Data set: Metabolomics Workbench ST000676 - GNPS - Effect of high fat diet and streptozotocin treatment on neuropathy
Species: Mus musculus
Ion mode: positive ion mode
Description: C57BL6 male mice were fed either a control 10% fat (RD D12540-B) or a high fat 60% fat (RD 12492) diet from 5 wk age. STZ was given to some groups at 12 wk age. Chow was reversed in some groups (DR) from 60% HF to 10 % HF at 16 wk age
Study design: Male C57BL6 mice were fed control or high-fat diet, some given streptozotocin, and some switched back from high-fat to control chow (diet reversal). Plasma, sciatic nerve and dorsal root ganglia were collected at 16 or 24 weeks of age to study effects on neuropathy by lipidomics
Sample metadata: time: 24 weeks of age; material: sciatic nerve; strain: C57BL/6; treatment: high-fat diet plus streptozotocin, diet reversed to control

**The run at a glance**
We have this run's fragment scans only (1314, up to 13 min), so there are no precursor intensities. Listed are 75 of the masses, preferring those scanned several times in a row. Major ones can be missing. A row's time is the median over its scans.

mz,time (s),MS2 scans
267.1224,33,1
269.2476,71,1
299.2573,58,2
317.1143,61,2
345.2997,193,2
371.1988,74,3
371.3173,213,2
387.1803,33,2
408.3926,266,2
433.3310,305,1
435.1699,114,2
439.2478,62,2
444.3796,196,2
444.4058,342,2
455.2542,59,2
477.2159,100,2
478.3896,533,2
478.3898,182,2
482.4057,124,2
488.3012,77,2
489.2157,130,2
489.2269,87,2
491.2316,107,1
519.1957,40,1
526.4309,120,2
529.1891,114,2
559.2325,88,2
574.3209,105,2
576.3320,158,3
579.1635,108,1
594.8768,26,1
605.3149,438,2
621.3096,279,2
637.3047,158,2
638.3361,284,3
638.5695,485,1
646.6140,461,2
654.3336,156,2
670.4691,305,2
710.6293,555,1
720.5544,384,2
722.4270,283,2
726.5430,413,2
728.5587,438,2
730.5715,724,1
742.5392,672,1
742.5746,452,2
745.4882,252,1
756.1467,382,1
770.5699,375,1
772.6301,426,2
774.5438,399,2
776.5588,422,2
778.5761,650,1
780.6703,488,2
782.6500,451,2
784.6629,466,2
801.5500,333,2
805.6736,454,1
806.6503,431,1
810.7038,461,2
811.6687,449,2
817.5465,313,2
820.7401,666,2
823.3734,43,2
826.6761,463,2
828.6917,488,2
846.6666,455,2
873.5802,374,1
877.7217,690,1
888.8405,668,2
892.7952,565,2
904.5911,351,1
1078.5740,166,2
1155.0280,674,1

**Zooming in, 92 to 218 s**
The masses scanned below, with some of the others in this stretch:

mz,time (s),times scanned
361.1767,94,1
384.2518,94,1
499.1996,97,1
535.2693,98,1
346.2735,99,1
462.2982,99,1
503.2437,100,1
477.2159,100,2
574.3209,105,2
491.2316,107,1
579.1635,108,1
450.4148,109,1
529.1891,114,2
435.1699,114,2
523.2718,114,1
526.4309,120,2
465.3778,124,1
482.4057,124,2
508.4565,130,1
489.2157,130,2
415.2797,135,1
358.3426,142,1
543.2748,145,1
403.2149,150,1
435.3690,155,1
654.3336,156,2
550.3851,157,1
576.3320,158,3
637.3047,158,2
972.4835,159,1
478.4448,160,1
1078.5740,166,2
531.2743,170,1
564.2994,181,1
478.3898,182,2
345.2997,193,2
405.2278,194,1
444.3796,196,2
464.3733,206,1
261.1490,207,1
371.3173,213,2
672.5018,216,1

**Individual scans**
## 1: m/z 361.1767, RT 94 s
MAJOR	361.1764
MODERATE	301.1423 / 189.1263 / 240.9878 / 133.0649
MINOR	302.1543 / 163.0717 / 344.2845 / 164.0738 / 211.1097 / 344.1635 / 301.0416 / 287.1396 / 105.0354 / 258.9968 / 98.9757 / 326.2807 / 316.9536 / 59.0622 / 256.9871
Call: The ion is C22H26NaO3+. This ion alone may not settle the call.

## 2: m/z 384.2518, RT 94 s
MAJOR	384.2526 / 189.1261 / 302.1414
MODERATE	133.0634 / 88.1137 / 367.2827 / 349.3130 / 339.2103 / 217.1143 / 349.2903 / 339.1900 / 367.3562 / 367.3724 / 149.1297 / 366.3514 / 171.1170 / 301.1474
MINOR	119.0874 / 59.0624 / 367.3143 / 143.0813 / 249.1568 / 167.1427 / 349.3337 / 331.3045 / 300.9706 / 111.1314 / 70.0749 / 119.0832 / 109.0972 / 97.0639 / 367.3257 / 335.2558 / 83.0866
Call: Best ion formula, uncertain: C24H34NO3+. This scan alone may not settle the call.

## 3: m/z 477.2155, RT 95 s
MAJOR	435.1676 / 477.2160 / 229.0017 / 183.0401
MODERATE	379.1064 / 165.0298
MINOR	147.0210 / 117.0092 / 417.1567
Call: Best ion formula, uncertain: C22H39O7P2+. Confidence 0.74. Likely class: Benzene and substituted derivatives.
Peak assignments:
- 477.2160 = C22H39O7P2+ precursor
- 435.1676 = C19H33O7P2+ loss of C3H6
- 379.1064 = C15H25O7P2+ loss of C7H14
- 229.0017 = C5H11O6P2+
- 165.0298 = C5H10O4P+

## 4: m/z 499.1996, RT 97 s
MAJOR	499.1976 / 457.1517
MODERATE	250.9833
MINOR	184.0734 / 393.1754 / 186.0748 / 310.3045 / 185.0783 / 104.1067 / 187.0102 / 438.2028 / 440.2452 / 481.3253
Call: Best ion formula, uncertain: C22H38NaO7P2+. This ion alone may not settle the call. Confidence 0.72.
Peak assignments:
- 499.1976 = C22H38NaO7P2+ precursor
- 457.1517 = C19H32NaO7P2+ loss of C3H6
- 393.1754 = C21H31O3P2+
- 250.9833 = C5H10NaO6P2+
- 185.0783 = C7H14NaO4+

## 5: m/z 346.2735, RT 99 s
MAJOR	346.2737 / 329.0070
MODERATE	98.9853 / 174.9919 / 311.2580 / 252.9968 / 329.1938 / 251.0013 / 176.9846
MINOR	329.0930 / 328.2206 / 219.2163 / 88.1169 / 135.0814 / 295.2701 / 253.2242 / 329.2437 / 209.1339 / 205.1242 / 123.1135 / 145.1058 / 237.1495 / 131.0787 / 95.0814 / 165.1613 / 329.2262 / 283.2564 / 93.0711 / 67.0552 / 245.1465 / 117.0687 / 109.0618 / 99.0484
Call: Best ion formula, uncertain: C22H36NO2+. This scan alone may not settle the call.

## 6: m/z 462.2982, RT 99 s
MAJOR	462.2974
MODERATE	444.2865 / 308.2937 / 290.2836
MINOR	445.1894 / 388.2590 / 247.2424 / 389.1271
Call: Precursor loses H2O to 444.2865. Tentative formulas, best first: C23H45NO6P+ 0.81; C25H40N3O5+ 0.13. Top candidate: [M+H]+ of C23H44NO6P. Under C23H45NO6P+: fragments: 444.2865 C23H43NO5P+, 388.2590 C20H39NO4P+, 308.2937 C20H38NO+, 290.2836 C20H36N+, 247.2424 C18H31+. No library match.

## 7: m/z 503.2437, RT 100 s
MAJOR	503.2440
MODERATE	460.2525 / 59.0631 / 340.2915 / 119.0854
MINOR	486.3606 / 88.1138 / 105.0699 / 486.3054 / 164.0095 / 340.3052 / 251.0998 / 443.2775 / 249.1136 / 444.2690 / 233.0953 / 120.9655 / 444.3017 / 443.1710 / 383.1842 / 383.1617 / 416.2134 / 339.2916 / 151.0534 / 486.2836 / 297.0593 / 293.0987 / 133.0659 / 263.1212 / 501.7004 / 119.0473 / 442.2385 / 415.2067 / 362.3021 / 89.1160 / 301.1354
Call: Small ions: 119.0854 C9H11+, 105.0699 C8H9+. No confident formula. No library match.

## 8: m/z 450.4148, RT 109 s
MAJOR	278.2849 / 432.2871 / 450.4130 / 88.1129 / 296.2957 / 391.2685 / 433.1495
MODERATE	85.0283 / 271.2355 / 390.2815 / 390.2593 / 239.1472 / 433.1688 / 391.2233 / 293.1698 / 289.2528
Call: Small ions: 88.1129 C5H14N+, 85.0283 C4H5O2+. No confident formula. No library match.

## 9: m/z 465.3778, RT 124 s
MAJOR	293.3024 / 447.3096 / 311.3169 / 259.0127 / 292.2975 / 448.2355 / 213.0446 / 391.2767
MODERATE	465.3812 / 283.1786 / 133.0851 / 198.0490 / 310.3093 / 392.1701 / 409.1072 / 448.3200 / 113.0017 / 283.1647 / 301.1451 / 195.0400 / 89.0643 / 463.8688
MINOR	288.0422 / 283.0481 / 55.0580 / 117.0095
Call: Best ion formula, uncertain: C25H53O7+. This ion alone may not settle the call.

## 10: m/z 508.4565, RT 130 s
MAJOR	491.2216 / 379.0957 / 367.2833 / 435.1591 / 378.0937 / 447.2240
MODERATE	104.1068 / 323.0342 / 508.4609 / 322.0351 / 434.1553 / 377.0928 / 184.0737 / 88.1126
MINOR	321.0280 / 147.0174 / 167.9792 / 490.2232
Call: Best ion formula, uncertain: C28H62NO6+. The call may need more than this one scan.

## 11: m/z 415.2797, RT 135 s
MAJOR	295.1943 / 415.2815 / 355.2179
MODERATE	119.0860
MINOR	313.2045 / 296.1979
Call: Small ions: 119.0860 C9H11+. Tentative formulas, best first: C21H39N2O6+ 0.16. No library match.

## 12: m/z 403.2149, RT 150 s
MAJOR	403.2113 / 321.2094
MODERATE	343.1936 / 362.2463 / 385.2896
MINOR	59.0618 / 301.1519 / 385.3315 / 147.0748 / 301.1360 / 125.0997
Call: Precursor loses C2H4O2 to 343.1936. Tentative formulas, best first: C23H32ClN2O2+ 0.22. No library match.

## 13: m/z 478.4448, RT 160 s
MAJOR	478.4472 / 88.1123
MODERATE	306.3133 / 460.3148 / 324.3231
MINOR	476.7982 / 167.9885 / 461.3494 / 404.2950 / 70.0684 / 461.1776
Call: Small ions: 88.1123 C5H14N+. Tentative formulas, best first: C31H60NS+ 0.09. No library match.

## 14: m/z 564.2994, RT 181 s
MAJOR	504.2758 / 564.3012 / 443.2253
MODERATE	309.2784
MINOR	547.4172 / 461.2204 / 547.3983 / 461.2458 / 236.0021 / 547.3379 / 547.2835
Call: Precursor loses C2H4O2 to 504.2758. Tentative formulas, best first: C30H46NO7S+ 0.09. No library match.

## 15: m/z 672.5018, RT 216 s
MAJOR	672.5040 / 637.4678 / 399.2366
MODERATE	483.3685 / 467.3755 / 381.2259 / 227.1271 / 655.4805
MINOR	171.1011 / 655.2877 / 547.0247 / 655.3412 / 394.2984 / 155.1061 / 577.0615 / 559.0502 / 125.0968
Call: Best ion formula, uncertain: C37H70NO9+.
Peak assignments:
- 672.5040 = C37H70NO9+ precursor
- 655.4805 = C37H67O9+ loss of NH3
- 637.4678 = C37H65O8+ loss of H2O + NH3
- 483.3685 = C28H51O6+ loss of C9H19NO3
- 467.3755 = C28H51O5+
- 399.2366 = C21H35O7+
- 227.1271 = C12H19O4+
- 171.1011 = C9H15O3+

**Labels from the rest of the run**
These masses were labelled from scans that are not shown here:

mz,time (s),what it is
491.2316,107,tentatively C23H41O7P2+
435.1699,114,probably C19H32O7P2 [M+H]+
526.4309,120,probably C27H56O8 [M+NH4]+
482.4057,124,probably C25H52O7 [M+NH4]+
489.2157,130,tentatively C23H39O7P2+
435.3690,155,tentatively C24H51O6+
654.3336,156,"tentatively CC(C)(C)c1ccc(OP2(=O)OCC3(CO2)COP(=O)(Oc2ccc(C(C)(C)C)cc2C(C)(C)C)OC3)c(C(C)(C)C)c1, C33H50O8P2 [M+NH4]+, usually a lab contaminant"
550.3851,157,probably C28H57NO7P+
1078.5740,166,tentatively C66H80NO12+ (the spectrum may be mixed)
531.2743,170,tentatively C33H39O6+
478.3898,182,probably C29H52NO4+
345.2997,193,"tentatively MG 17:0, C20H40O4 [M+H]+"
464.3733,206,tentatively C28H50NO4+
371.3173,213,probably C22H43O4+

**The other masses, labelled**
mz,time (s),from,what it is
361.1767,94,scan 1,probably C22H26NaO3+
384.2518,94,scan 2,tentatively C24H34NO3+
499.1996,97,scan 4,tentatively C22H38NaO7P2+
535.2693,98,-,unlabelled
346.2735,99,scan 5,tentatively C22H36NO2+
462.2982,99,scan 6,unlabelled
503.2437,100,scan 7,unlabelled
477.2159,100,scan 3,tentatively C22H39O7P2+
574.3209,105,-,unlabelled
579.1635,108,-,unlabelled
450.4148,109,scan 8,unlabelled
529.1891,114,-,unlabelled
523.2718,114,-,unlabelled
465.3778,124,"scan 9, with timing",probably [M+H]+ of the molecule that gives 482.4057 (C25H52O7)
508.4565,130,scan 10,tentatively C28H62NO6+
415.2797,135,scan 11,unlabelled
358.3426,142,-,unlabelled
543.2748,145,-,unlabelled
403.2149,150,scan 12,unlabelled
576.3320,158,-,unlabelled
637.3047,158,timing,"probably [M+H]+ of the molecule that gives 654.3336 (C33H50O8P2), usually a lab contaminant"
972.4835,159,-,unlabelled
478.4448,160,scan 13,unlabelled
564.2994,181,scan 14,unlabelled
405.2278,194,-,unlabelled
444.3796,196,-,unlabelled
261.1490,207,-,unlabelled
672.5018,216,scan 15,tentatively C37H70NO9+

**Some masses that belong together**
- At 124 s, 2 masses probably come from one molecule, C25H52O7: 482.4057 [M+NH4]+ and 465.3778 [M+H]+.
- At 156 s, 2 masses probably come from one molecule, tentatively CC(C)(C)c1ccc(OP2(=O)OCC3(CO2)COP(=O)(Oc2ccc(C(C)(C)C)cc2C(C)(C)C)OC3)c(C(C)(C)C)c1 (C33H50O8P2), usually a lab contaminant: 654.3336 [M+NH4]+ and 637.3047 [M+H]+.